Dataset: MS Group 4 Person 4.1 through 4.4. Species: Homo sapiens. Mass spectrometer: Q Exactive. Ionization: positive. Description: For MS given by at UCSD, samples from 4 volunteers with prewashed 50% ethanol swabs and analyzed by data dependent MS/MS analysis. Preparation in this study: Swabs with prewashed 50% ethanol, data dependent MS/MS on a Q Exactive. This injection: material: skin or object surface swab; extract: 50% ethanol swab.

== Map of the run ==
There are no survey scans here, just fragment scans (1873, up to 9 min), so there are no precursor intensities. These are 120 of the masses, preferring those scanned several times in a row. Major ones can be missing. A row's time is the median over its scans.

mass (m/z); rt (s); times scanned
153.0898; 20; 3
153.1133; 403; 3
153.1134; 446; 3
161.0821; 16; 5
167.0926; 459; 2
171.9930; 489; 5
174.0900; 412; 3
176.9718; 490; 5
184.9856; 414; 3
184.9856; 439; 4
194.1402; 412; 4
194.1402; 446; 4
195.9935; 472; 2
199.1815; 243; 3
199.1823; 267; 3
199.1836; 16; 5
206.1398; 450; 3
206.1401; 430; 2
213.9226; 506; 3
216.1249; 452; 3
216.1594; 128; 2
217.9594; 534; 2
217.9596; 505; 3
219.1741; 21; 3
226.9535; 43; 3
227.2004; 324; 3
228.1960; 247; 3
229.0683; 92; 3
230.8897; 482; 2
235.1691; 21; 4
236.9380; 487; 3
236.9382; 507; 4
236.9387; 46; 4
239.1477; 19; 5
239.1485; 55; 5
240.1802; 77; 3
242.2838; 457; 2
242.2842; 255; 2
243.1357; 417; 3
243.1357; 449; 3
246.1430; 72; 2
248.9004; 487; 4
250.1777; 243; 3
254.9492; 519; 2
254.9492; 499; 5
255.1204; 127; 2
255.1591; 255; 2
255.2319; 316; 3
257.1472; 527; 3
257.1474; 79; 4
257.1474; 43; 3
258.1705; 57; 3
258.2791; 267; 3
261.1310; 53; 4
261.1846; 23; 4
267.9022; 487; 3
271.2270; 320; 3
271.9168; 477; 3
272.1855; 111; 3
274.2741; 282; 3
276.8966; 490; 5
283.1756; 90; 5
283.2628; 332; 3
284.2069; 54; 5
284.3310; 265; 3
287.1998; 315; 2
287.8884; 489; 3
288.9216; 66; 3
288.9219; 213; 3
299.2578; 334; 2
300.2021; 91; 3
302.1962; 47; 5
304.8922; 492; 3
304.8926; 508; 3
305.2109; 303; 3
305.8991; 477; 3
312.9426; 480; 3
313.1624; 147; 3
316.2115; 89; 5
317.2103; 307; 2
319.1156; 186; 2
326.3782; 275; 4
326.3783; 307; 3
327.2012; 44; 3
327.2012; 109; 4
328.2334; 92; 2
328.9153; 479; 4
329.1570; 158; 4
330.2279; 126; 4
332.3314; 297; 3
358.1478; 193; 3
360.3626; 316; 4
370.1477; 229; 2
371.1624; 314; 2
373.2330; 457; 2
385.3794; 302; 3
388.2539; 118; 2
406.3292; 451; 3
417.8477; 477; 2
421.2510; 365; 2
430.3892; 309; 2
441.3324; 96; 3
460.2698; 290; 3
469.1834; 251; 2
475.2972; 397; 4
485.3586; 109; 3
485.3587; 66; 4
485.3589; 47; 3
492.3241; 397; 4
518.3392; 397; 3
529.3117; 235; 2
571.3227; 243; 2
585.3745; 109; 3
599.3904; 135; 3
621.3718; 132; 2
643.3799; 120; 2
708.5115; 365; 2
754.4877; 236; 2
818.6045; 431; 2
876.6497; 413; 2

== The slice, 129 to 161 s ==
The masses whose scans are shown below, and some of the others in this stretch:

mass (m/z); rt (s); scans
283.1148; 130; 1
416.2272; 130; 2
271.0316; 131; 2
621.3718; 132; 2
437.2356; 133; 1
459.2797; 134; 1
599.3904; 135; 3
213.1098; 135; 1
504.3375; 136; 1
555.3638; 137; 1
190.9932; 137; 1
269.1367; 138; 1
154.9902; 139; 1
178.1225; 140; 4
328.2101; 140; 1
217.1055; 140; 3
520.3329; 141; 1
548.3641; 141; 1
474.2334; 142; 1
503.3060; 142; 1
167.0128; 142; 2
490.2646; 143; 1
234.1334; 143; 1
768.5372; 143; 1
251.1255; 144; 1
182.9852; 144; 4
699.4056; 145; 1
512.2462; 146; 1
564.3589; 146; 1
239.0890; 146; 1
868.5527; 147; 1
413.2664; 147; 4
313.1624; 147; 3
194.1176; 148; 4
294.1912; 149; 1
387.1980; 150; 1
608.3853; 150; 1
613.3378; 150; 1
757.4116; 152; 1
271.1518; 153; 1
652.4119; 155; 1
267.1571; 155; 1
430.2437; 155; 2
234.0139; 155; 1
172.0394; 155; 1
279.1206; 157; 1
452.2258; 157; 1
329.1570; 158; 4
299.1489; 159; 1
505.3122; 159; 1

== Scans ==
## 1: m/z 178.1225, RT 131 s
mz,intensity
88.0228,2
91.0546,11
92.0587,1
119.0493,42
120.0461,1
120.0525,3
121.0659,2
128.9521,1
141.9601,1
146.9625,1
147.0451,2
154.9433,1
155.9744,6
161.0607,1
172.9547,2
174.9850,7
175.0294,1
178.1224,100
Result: Assigned ions: 121.0659 C8H9O+, 119.0493 C8H7O+, 91.0546 C7H7+. Composition C11H16NO+; not identified further.

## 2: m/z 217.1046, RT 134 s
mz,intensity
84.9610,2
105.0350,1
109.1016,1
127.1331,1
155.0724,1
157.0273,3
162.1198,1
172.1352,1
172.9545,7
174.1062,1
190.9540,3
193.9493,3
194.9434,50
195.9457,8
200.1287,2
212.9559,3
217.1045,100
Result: Likely inorganic or metal-containing ion.

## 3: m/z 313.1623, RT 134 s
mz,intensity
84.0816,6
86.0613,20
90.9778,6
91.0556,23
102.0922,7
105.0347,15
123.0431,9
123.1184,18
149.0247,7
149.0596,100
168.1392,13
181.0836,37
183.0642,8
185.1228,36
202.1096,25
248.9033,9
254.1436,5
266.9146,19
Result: Fragments with one fitting formula: 102.0922 C5H12NO+, 84.0816 C5H10N+. No formula scored well. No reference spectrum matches.

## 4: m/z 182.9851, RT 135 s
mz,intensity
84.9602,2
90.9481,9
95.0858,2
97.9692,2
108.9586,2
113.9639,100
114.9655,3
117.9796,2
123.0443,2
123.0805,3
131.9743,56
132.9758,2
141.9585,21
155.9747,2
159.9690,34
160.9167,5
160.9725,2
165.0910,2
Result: Likely inorganic or metal-containing ion.

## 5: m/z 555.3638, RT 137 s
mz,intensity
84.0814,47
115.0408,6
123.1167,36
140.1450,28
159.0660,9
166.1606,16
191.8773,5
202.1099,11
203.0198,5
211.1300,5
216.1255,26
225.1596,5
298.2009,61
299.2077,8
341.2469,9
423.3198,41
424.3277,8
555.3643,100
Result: Fragments: 298.2009 C16H28NO4+, 84.0814 C5H10N+. C29H51N2O8+; most likely C29H50N2O8 as [M+H]+. No structure assigned.

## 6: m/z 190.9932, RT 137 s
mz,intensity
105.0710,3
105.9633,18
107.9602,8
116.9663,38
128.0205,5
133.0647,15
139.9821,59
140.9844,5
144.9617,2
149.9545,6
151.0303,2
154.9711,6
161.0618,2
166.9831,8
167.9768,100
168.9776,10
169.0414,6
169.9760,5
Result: Likely inorganic or metal-containing ion.

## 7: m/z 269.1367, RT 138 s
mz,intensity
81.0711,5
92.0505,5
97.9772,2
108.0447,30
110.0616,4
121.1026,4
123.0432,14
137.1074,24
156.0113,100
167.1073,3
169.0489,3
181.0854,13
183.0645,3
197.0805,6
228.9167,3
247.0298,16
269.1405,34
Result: Fragments with one fitting formula: 137.1074 C8H13N2+, 108.0447 C6H6NO+, 92.0505 C6H6N+. No formula scored well. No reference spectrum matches.

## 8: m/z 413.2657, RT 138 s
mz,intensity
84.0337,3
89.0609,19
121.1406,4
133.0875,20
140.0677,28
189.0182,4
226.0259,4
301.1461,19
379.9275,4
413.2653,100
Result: Ion formula probably C24H38NaO4+.

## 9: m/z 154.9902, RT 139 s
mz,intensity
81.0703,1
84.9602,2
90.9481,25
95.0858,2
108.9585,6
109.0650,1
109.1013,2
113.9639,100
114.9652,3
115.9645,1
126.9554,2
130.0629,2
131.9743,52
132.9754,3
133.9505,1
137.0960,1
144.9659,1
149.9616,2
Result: Likely inorganic or metal-containing ion.

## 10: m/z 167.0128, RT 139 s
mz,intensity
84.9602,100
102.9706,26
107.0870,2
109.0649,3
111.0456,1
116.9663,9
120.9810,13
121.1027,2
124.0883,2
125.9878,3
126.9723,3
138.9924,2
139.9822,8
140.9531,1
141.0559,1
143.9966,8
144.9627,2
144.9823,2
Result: Likely inorganic or metal-containing ion.

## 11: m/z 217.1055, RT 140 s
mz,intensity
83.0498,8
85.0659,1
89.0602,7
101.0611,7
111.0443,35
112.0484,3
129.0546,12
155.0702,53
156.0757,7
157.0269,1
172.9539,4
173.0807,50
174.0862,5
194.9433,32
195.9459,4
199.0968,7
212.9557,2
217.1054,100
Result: Ion formula probably C9H14N4NaO+. This spectrum alone may not be enough to confirm it.

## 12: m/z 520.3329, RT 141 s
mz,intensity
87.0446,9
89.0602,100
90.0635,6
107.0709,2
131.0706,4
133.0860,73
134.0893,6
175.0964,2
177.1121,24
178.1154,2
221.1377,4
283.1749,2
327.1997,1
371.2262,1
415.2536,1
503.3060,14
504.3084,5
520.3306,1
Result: Losses: H3N (ammonia) to 503.3060. Neutral formula C22H46O12 ([M+NH4]+); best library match undecaethylene glycol, SMILES OCCOCCOCCOCCOCCOCCOCCOCCOCCOCCOCCO.

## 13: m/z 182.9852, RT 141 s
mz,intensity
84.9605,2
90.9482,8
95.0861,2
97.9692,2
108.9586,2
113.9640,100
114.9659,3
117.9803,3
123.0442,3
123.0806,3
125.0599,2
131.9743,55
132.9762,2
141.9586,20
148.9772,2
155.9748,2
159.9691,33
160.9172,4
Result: Likely inorganic or metal-containing ion.

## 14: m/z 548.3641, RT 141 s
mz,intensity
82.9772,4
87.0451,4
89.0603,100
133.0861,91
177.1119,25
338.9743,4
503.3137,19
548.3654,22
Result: Peaks explained: 133.0861 C6H13O3+, 89.0603 C4H9O2+. C24H54NO12+; most likely C24H50O12 as [M+NH4]+. No structure assigned. Class: Organooxygen compounds.
Candidates for C24H50O12 [M+NH4]+, with the chance of each: CCOCCOCCOCCOCCOCCOCCOCCOCCOCCOCCOCCO (in silico), p=13%; other, p=87%

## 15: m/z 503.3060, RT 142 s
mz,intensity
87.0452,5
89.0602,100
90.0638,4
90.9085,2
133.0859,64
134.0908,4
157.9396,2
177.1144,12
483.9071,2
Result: Appears at about the same time as scan 12, and the two masses fit one molecule, C22H46O12, as [M+NH4]+ there and [M+H]+ here. Fragments: 133.0859 C6H13O3+, 89.0602 C4H9O2+, 87.0452 C4H7O2+. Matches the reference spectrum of undecaethylene glycol. Formula C22H46O12, ion [M+H]+, structure OCCOCCOCCOCCOCCOCCOCCOCCOCCOCCOCCO. Regioisomers cannot be ruled out by MS2. Belongs to Organooxygen compounds.

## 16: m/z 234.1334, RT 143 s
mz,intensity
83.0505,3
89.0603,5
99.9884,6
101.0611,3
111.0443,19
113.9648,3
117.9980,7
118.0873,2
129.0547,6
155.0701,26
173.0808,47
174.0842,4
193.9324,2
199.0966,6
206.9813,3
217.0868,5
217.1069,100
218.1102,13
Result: Fragment formulas: 217.1069 C10H17O5+, 173.0808 C8H13O4+. Composition C10H20NO5+; not identified further.

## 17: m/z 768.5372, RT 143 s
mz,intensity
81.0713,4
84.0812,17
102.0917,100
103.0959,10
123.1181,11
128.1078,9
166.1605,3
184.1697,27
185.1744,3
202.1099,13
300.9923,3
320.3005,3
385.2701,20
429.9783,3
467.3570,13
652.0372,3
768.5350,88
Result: Fragments with one fitting formula: 128.1078 C7H14NO+, 102.0917 C5H12NO+, 84.0812 C5H10N+. No formula scored well. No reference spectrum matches.

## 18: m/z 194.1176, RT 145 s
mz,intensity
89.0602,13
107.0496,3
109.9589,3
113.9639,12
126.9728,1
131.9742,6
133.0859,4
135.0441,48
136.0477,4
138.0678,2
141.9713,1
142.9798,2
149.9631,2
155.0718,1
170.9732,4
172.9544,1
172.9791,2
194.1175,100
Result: Precursor loses C3H9N to 135.0441. Ion formula probably C11H16NO2+.
Candidates for C11H16NO2 [M]+, with the chance of each: (4-carboxyphenyl)methyl-trimethylazanium, C[N+](C)(C)Cc1ccc(C(=O)O)cc1, p=12%; other, p=88%

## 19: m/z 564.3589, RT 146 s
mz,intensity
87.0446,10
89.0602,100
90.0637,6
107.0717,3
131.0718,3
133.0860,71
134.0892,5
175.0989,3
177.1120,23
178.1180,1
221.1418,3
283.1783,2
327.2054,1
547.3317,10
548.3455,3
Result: dodecaethylene glycol, C24H50O13, [M+NH4]+, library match (level 2). SMILES OCCOCCOCCOCCOCCOCCOCCOCCOCCOCCOCCOCCO. (Organic oxygen compounds > Organooxygen compounds)

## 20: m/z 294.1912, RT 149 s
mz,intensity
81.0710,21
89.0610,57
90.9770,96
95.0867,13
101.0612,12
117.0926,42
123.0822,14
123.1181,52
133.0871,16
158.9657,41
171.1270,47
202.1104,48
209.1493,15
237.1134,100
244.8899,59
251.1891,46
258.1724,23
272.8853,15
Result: Ion formula probably C13H28NO6+. This spectrum alone may not be enough to confirm it. Much of the strong signal is not assigned to this ion.

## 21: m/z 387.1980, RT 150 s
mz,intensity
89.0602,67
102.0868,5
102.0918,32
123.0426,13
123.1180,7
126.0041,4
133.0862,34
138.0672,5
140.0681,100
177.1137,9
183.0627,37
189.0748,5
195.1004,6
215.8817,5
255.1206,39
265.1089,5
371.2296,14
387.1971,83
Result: Fragments with one fitting formula: 133.0862 C6H13O3+, 102.0918 C5H12NO+, 89.0602 C4H9O2+. No formula scored well. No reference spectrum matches.

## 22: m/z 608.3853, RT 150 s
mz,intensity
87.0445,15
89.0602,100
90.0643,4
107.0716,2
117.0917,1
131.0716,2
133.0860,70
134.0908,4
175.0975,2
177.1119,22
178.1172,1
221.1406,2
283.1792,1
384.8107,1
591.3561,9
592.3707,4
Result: Assigned product ions: 133.0860 C6H13O3+, 89.0602 C4H9O2+. [M+NH4]+ of HO-PEG13-OH (C26H54O14); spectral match. OCCOCCOCCOCCOCCOCCOCCOCCOCCOCCOCCOCCOCCO

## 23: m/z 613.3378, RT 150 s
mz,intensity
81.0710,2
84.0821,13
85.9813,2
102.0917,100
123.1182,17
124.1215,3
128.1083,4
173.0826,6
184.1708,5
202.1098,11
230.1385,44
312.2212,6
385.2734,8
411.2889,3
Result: Fragments with one fitting formula: 173.0826 C9H9N4+, 102.0917 C5H12NO+. No formula scored well. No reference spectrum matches.

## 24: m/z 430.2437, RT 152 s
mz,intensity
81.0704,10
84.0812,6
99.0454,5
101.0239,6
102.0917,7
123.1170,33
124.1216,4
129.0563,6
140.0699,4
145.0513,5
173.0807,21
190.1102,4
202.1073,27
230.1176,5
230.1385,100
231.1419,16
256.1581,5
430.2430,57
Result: Assigned ions: 230.1385 C11H20NO4+, 202.1073 C9H16NO4+, 123.1170 C9H15+. C21H36NO8+; most likely C21H35NO8 as [M+H]+. No structure assigned.
Candidates for C21H35NO8 [M+H]+, with the chance of each: CCOC(=O)CCC(=O)OCCN1C(C)(C)CC(OC(=O)CCC(=O)O)CC1(C)C (in silico), p=20%; other, p=80%

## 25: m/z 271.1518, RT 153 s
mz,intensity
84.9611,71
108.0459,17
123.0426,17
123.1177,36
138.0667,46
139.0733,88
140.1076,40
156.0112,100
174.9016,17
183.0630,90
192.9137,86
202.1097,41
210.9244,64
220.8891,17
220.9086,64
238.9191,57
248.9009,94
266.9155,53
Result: Fragments with one fitting formula: 140.1076 C8H14NO+, 138.0667 C6H8N3O+. No formula scored well. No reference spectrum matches.

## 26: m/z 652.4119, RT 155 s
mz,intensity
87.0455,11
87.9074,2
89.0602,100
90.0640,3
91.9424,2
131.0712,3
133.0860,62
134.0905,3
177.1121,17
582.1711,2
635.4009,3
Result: Peaks explained: 177.1121 C8H17O4+, 133.0860 C6H13O3+, 131.0712 C6H11O3+, 89.0602 C4H9O2+. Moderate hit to HO-PEG14-OH, OCCOCCOCCOCCOCCOCCOCCOCCOCCOCCOCCOCCOCCOCCO; C28H58O15 as [M+NH4]+. The formula is firmer than the structure.

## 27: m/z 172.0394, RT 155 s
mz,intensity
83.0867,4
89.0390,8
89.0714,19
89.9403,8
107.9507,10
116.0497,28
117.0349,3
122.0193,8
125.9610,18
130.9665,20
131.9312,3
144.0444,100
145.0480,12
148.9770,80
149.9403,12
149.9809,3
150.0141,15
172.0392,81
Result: Precursor loses CO to 144.0444. Ion formula probably C10H6NO2+. This spectrum alone may not be enough to confirm it.

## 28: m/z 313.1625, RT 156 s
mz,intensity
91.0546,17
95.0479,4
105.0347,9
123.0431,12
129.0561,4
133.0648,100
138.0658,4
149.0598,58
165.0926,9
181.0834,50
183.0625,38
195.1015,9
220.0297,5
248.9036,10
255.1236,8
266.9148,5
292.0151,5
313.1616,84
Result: Fragments with one fitting formula: 91.0546 C7H7+. Tentative formulas, best first: C14H26NaO6+ 0.08. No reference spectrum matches.

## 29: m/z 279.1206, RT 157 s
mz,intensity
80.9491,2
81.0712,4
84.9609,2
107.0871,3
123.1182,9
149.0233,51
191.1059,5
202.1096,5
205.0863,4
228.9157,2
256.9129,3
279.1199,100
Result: Ion formula probably C13H20NaO5+. Another ion of the same compound would help confirm this.

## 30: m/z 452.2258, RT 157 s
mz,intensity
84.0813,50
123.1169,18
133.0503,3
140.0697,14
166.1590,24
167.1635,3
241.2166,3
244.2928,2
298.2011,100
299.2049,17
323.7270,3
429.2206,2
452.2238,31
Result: Appears at about the same time as scan 24, and together they fit one molecule, C21H35NO8, as [M+H]+ there and [M+Na]+ here. Assigned ions: 298.2011 C16H28NO4+, 166.1590 C11H20N+, 123.1169 C9H15+, 84.0813 C5H10N+. [M+Na]+ of C21H35NO8; best candidate, uncertain: COC(=O)CCC(=O)OCCN1C(C)(C)CC(OC(=O)CCC(=O)OC)CC1(C)C.
Candidates for C21H35NO8 [M+Na]+, with the chance of each: COC(=O)CCC(=O)OCCN1C(C)(C)CC(OC(=O)CCC(=O)OC)CC1(C)C, p=52%; other, p=48%

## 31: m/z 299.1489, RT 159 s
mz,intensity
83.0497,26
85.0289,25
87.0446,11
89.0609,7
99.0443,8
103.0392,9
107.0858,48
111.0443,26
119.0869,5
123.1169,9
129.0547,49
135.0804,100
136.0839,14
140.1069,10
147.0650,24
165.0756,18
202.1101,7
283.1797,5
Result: Assigned product ions: 135.0804 C9H11O+, 129.0547 C6H9O3+. C15H23O6+; most likely C15H22O6 as [M+H]+. No structure assigned.
Candidates for C15H22O6 [M+H]+, with the chance of each: Cc1ccc(C2OCC(O)C(C(O)C(O)CO)O2)cc1C, p=15%; Cc1ccc(C2OC(CO)C(O)C(C(O)CO)O2)cc1C, p=8%; Cc1ccc(C2OCC(O)C(C(O)C(O)CO)O2)c(C)c1, p=6%; other, p=71%

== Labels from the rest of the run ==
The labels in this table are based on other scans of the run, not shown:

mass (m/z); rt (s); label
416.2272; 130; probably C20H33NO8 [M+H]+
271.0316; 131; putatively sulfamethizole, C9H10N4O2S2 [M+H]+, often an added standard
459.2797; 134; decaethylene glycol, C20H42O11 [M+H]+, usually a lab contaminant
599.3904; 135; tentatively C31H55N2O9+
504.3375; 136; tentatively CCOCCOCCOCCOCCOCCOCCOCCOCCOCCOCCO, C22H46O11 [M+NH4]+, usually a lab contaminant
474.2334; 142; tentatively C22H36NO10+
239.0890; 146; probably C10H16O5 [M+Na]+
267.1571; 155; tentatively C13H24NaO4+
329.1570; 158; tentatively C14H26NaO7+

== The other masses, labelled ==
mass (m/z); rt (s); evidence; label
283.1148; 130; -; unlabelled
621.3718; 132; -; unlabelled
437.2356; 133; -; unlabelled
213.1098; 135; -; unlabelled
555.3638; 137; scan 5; probably C29H50N2O8 [M+H]+
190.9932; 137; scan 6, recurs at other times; probably an inorganic or metal-containing ion (perhaps background, or a peak's tail)
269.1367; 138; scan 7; unlabelled
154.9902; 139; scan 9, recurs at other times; probably an inorganic or metal-containing ion (perhaps background, or a peak's tail)
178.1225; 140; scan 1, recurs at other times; C11H16NO+ (perhaps background, or a peak's tail)
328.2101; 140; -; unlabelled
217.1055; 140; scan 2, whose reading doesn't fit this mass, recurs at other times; unlabelled (perhaps background, or a peak's tail)
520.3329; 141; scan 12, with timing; probably [M+NH4]+ of the molecule that gives 503.3060 (putatively undecaethylene glycol), usually a lab contaminant
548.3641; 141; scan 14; probably C24H50O12 [M+NH4]+
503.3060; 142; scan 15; putatively undecaethylene glycol, C22H46O12 [M+H]+, usually a lab contaminant
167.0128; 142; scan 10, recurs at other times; probably an inorganic or metal-containing ion (perhaps background, or a peak's tail)
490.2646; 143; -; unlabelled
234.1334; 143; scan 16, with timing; probably [M+NH4]+ of the molecule that gives 239.0890 (C10H16O5)
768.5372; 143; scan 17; unlabelled
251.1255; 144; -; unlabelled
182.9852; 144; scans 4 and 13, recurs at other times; probably an inorganic or metal-containing ion (perhaps background, or a peak's tail)
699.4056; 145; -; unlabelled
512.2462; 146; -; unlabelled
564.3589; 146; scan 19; putatively dodecaethylene glycol, C24H50O13 [M+NH4]+, usually a lab contaminant
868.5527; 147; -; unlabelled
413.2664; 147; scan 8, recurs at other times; tentatively C24H38NaO4+ (perhaps background, or a peak's tail)
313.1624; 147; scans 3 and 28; unlabelled
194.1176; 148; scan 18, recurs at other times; tentatively C11H16NO2+ (perhaps background, or a peak's tail)
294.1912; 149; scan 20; tentatively C13H28NO6+ (the spectrum may be mixed)
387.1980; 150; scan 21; unlabelled
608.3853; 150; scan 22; putatively HO-PEG13-OH, C26H54O14 [M+NH4]+, usually a lab contaminant
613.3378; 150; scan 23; unlabelled
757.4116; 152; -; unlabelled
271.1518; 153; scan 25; unlabelled
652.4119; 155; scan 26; tentatively HO-PEG14-OH or an isomer, C28H58O15 [M+NH4]+, usually a lab contaminant
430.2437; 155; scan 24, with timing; probably [M+H]+ of the molecule that gives 452.2258 (C21H35NO8), usually a lab contaminant
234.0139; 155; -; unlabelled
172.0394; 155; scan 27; tentatively C10H6NO2+
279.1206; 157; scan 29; tentatively C13H20NaO5+
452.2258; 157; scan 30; tentatively COC(=O)CCC(=O)OCCN1C(C)(C)CC(OC(=O)CCC(=O)OC)CC1(C)C, C21H35NO8 [M+Na]+, usually a lab contaminant
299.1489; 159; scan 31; probably C15H22O6 [M+H]+
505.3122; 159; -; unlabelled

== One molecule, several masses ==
- At 142 s, 2 masses probably come from one molecule, putatively undecaethylene glycol (C22H46O12), usually a lab contaminant: 503.3060 [M+H]+ and 520.3329 [M+NH4]+.
- At 146 s, 2 masses probably come from one molecule, C10H16O5: 239.0890 [M+Na]+ and 234.1334 [M+NH4]+.
- At 157 s, 2 masses probably come from one molecule, tentatively COC(=O)CCC(=O)OCCN1C(C)(C)CC(OC(=O)CCC(=O)OC)CC1(C)C (C21H35NO8), usually a lab contaminant: 452.2258 [M+Na]+ and 430.2437 [M+H]+.